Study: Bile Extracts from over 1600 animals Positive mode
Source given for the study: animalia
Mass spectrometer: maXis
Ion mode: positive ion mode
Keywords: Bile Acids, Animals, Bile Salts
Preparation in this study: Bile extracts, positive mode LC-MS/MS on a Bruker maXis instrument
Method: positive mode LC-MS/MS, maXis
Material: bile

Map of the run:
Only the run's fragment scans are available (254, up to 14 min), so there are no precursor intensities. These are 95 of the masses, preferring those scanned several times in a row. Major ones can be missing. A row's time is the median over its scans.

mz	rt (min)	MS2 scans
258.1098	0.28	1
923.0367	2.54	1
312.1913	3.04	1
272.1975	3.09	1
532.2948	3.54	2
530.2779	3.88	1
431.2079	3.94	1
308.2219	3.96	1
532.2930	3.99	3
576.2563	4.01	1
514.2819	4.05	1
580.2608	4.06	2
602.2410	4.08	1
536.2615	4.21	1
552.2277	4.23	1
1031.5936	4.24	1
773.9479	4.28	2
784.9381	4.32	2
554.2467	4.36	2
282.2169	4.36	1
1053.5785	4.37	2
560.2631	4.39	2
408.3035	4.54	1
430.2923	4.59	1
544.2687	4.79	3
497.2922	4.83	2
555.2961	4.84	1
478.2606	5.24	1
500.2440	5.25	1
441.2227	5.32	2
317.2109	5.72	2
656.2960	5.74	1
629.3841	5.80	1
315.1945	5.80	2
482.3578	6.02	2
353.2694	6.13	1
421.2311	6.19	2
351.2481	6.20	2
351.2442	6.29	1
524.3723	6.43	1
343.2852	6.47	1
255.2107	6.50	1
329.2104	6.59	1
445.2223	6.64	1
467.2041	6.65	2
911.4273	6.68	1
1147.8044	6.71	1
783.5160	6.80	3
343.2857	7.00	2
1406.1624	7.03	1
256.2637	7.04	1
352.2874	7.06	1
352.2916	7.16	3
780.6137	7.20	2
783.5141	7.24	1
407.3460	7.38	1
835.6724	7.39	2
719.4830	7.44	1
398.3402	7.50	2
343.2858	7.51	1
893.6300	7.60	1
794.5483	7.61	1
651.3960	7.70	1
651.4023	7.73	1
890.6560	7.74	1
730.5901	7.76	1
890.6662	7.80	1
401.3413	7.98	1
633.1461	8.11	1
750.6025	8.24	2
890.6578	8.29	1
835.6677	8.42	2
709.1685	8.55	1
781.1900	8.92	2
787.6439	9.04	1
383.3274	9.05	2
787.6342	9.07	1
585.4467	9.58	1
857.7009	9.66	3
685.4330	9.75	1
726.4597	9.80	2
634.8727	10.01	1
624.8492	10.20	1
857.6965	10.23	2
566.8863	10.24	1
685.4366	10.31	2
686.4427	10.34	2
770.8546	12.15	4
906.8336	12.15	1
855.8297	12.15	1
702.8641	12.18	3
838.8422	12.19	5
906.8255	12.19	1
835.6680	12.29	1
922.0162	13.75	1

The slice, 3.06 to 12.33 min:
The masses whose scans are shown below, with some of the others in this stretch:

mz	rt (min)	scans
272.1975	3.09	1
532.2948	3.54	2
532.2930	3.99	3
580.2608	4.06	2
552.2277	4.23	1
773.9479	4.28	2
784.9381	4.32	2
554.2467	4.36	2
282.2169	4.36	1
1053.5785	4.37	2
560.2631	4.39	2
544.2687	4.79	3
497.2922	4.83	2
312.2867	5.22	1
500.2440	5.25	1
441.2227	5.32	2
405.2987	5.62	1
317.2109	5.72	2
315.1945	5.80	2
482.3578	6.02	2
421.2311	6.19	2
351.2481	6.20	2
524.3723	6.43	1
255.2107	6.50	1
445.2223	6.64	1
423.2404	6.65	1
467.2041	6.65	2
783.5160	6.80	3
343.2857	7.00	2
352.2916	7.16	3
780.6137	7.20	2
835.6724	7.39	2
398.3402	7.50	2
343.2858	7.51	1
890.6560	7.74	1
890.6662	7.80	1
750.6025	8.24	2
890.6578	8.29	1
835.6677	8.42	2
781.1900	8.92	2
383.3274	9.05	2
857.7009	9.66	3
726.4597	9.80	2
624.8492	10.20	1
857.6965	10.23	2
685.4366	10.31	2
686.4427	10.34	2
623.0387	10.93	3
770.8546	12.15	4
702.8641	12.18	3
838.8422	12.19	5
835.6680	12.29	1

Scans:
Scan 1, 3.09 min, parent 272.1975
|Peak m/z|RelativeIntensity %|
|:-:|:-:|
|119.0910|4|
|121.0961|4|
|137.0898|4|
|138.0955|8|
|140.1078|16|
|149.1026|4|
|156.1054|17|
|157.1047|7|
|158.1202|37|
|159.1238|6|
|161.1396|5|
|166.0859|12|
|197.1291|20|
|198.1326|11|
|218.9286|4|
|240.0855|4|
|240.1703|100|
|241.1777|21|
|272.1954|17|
Low-mass fragments fit 140.1078 C8H14NO+.

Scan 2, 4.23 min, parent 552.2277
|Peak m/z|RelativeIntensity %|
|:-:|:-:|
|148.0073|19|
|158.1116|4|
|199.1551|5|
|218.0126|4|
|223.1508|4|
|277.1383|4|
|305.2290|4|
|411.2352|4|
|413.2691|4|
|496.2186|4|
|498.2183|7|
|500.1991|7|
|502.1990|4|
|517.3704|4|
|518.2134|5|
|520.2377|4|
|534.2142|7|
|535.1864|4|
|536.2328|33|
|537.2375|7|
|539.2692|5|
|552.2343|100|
Ion formula probably C27H35N3NaO8+. A better scan would help confirm this.

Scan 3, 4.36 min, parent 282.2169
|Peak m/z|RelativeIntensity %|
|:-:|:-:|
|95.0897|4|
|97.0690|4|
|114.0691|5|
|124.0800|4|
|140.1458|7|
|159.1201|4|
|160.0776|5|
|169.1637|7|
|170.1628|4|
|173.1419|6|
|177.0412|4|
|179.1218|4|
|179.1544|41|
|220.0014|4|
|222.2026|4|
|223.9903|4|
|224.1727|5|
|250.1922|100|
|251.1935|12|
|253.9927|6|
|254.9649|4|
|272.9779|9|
Ranked ion formulas (unconfirmed): C15H28N3O2+, score 0.12. Losses from the precursor: CH4O to 250.1922.

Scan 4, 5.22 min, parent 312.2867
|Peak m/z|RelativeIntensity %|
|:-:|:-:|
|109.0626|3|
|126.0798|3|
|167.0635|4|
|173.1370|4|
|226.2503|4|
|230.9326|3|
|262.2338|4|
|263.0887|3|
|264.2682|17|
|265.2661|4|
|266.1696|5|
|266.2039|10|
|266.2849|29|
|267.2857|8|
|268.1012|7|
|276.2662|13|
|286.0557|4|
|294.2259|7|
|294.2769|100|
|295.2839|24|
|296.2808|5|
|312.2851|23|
Ion formula C19H38NO2+; adduct and structure open. A better scan would help confirm this. (p = 0.94).
Fragment ions: 264.2682 C18H34N+ loss of CH4O2; 266.2849 C18H36N+ loss of CH2O2; 294.2769 C19H36NO+ loss of H2O

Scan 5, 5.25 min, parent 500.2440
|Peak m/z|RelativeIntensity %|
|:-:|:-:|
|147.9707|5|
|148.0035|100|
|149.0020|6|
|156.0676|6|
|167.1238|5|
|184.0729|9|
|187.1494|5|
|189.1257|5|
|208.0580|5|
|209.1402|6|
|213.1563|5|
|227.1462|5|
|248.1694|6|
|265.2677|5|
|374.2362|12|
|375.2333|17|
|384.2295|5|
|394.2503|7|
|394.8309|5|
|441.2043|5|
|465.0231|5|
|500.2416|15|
Ion formula probably C26H39NNaO5S+. (p = 0.52).
Fragment ions: 147.9707 C3H2NO4S+; 149.0020 C6H6NaOS+; 189.1257 C11H18NaO+; 208.0580 C8H11NNaO4+; 227.1462 C13H23OS+; 374.2362 C19H36NO4S+; 441.2043 C24H34NaO4S+ loss of C2H5NO; 500.2416 C26H39NNaO5S+ (precursor)

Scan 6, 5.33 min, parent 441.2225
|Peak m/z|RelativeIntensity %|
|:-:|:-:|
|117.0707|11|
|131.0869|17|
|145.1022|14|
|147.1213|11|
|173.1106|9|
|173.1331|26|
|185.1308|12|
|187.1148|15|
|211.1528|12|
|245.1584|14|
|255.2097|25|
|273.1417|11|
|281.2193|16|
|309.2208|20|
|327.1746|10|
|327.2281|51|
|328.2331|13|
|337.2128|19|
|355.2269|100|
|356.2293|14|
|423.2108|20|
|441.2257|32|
Ion formula probably C24H34NaO6+. A better scan would help confirm this. (p = 0.72).
Fragment ions: 173.1331 C13H17+; 255.2097 C19H27+; 309.2208 C22H29O+; 327.2281 C20H32NaO2+; 337.2128 C21H30NaO2+; 355.2269 C23H31O3+ loss of CH3NaO3; 423.2108 C24H32NaO5+ loss of H2O; 441.2257 C24H34NaO6+ (precursor)

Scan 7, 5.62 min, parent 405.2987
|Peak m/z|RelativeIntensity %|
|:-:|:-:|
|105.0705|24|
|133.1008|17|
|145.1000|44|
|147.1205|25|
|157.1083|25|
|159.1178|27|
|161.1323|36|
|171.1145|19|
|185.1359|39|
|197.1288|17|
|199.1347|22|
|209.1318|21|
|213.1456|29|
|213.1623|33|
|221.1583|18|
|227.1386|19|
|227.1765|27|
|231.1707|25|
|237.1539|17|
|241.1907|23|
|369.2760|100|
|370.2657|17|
Ion formula C25H41O4+; adduct and structure open. Much of the strong signal is not assigned to this ion.

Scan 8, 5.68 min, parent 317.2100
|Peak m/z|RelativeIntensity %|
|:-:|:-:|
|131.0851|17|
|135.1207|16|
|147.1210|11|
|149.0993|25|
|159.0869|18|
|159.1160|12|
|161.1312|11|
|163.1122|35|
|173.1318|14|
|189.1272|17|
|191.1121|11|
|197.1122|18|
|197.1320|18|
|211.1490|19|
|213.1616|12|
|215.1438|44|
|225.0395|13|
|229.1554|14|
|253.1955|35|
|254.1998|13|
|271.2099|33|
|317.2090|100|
Ion formula C20H29O3+; adduct and structure open.

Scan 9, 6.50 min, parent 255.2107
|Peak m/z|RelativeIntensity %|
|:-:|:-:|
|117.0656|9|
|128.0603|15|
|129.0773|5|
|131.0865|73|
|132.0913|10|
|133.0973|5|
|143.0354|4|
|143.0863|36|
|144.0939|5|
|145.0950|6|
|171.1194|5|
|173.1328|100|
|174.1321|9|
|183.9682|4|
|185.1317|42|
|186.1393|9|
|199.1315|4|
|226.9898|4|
Ion formula probably C19H27+. May be an in-source fragment. (p = 0.55).
Fragment ions: 143.0863 C11H11+; 173.1328 C13H17+ loss of C6H10; 185.1317 C14H17+ loss of C5H10

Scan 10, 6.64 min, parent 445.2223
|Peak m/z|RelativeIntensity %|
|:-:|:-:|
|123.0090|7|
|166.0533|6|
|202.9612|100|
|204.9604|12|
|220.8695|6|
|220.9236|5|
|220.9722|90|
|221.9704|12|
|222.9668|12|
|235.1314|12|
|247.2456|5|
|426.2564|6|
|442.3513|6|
Likely Docusate, CCCCC(CC)COC(=O)CC(C(=O)OCC(CC)CCCC)S(=O)(=O)O (C20H38O7S, [M+Na]+). (p = 0.87). Likely class: Fatty Acyls.
Possible structures for C20H38O7S [M+Na]+ (probability): Docusate, CCCCC(CC)COC(=O)CC(C(=O)OCC(CC)CCCC)S(=O)(=O)O: 0.87; none of these: 0.13
Fragment ions: 202.9612 C4H4NaO6S+; 220.9722 C4H6NaO7S+

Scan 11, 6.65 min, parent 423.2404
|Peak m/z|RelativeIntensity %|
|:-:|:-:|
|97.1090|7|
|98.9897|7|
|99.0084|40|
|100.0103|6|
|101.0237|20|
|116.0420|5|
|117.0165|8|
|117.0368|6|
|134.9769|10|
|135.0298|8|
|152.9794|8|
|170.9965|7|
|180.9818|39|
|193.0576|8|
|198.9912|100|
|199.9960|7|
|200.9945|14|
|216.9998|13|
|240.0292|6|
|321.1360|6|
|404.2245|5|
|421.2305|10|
Elutes with scan 10, and the two masses fit one molecule, C20H38O7S, as [M+Na]+ there and [M+H]+ here. [M+H]+ of C20H38O7S; a weak lead is Docusate, CCCCC(CC)COC(=O)CC(C(=O)OCC(CC)CCCC)S(=O)(=O)O or something close to it. (p = 0.58). Likely class: Fatty Acyls.
Possible structures for C20H38O7S [M+H]+ (probability): Docusate, CCCCC(CC)COC(=O)CC(C(=O)OCC(CC)CCCC)S(=O)(=O)O: 0.34; 1,4-dioctoxy-1,4-dioxobutane-2-sulfonic acid, CCCCCCCCOC(=O)CC(C(=O)OCCCCCCCC)S(=O)(=O)O: 0.10; none of these: 0.56
Fragment ions: 98.9897 C4H3OS+; 99.0084 C4H3O3+; 101.0237 C4H5O3+; 117.0368 C5H9OS+; 170.9965 C3H7O6S+; 198.9912 C4H7O7S+; 321.1360 C14H25O6S+

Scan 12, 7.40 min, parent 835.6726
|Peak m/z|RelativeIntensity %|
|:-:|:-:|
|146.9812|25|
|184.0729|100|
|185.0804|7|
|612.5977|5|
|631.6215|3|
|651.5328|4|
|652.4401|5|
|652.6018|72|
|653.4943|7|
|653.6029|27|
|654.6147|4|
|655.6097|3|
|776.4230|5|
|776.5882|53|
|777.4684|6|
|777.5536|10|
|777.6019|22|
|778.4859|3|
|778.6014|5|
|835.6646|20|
A weak lead: SM 44:5;O2, C49H91N2O6P, [M+H]+. A better scan would help confirm this. (p = 0.56).
Fragment ions: 184.0729 C5H15NO4P+; 652.6018 C44H78NO2+; 777.6019 C46H84NO6P+•; 835.6646 C49H92N2O6P+ (precursor)

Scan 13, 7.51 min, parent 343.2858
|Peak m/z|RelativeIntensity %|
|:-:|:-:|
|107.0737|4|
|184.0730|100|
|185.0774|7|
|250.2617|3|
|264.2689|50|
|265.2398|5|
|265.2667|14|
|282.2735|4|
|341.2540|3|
Ranked ion formulas (unconfirmed): C21H35N4+, score 0.11.

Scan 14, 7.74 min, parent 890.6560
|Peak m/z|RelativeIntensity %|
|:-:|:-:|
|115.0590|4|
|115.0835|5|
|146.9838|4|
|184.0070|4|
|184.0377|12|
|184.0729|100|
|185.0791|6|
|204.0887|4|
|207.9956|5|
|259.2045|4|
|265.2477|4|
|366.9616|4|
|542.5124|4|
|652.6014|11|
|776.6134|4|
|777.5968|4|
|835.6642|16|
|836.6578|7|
C52H93NO8P+; most likely C52H92NO8P as [M+H]+. No structure assigned. A better scan would help confirm this. (p = 0.81).
Fragment ions: 146.9838 C4H4O4P+; 184.0377 C4H11NO5P+; 184.0729 C5H15NO4P+; 542.5124 C33H68NO4+; 652.6014 C44H78NO2+

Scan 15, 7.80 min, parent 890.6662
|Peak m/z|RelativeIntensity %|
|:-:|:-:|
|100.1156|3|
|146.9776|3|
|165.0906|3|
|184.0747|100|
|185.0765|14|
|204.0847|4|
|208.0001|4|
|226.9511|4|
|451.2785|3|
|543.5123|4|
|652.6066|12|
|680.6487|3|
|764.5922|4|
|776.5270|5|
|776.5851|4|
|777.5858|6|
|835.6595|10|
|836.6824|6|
C52H93NO8P+; most likely C52H92NO8P as [M+H]+. No structure assigned. (p = 0.88). Likely class: Glycerophospholipids.
Fragment ions: 184.0747 C12H10NO+; 764.5922 C45H83NO6P+; 835.6595 C50H92O7P+ loss of C2HNO

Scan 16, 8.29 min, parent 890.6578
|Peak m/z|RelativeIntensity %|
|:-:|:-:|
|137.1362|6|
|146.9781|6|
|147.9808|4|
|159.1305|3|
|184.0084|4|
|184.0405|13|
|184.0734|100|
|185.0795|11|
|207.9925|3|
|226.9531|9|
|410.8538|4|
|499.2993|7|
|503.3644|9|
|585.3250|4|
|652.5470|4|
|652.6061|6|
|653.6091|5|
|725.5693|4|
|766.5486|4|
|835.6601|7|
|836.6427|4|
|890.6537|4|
C52H93NO8P+; most likely C52H92NO8P as [M+H]+. No structure assigned. (p = 0.76).
Fragment ions: 184.0734 C5H15NO4P+; 503.3644 C31H52O3P+; 653.6091 C41H81O5+; 835.6601 C50H92O7P+ loss of C2HNO; 890.6537 C52H93NO8P+ (precursor)

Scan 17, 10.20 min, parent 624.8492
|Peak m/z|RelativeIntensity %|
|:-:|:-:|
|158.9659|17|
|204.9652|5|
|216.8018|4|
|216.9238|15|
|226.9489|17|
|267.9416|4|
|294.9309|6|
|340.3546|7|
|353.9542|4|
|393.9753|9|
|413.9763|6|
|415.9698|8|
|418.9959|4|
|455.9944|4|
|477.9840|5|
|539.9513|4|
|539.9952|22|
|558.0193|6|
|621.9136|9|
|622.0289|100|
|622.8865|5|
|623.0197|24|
Likely inorganic or metal-containing ion. (p = 0.65)

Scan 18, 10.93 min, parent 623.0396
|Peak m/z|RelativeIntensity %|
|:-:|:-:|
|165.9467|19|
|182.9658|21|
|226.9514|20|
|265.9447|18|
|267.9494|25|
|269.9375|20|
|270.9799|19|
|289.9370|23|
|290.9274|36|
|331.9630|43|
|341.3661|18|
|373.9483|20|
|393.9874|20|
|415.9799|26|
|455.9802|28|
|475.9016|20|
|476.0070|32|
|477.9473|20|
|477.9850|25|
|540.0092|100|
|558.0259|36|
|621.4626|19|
Likely inorganic or metal-containing ion. (p = 0.65)

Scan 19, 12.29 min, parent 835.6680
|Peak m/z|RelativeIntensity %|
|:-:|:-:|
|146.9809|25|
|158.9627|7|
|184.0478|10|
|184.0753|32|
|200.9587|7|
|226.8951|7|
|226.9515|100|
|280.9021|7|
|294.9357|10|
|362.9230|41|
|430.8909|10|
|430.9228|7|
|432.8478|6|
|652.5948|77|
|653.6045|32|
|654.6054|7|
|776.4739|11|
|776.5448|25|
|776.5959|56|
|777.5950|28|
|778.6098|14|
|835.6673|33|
Ion formula C47H93N2NaO6P+; adduct and structure open. (p = 0.91).
Fragment ions: 146.9809 C2H5NaO4P+; 184.0753 C12H10NO+; 776.5959 C44H84NNaO6P+ loss of C3H9N; 778.6098 C44H86NNaO6P+ loss of C3H7N; 835.6673 C47H93N2NaO6P+ (precursor)

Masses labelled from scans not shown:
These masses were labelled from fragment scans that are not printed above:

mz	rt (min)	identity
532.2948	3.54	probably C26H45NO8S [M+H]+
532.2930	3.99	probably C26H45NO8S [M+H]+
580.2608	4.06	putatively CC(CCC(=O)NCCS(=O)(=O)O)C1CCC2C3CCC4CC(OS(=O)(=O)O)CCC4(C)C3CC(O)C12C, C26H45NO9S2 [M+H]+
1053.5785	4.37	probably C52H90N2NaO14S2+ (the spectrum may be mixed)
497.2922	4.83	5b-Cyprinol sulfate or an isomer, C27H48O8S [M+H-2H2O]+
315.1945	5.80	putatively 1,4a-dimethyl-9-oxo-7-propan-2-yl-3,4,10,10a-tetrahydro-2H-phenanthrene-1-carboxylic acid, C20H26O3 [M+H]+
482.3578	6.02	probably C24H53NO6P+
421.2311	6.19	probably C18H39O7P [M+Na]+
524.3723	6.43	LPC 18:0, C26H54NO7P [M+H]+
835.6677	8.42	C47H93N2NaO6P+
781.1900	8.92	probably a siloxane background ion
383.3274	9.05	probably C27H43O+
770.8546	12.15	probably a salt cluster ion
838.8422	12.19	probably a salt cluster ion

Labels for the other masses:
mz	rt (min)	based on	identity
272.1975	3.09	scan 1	unknown
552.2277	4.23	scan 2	tentatively C27H35N3NaO8+
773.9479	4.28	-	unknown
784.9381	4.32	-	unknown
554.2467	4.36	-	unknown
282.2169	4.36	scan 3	unknown
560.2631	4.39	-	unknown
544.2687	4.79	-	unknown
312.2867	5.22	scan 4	probably C19H38NO2+
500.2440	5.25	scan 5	tentatively C26H39NNaO5S+
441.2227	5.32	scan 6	tentatively C24H34NaO6+
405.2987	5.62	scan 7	probably C25H41O4+ (the spectrum may be mixed)
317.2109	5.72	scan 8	probably C20H29O3+
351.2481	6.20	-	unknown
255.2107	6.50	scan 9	tentatively C19H27+
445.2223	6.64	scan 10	likely Docusate, C20H38O7S [M+Na]+, usually a lab contaminant
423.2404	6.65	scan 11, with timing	probably [M+H]+ of the molecule that gives 445.2223 (likely Docusate), usually a lab contaminant
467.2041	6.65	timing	probably [M+2Na-H]+ of the molecule that gives 445.2223 (likely Docusate), usually a lab contaminant
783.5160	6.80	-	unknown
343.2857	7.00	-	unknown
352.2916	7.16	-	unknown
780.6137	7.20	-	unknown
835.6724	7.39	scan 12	tentatively SM 44:5;O2, C49H91N2O6P [M+H]+
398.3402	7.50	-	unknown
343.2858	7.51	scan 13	unknown
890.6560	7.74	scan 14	probably C52H92NO8P [M+H]+
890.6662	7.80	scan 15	probably C52H92NO8P [M+H]+
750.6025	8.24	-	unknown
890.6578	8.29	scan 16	probably C52H92NO8P [M+H]+
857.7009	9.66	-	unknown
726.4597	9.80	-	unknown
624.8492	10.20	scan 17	probably an inorganic or metal-containing ion
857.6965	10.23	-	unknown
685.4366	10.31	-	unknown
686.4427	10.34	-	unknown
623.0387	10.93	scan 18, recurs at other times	probably an inorganic or metal-containing ion (perhaps background, or a peak's tail)
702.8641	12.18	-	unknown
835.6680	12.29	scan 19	C47H93N2NaO6P+

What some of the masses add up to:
- At 6.64 min, 3 masses probably come from one molecule, likely Docusate (C20H38O7S), usually a lab contaminant: 445.2223 [M+Na]+, 423.2404 [M+H]+ and 467.2041 [M+2Na-H]+.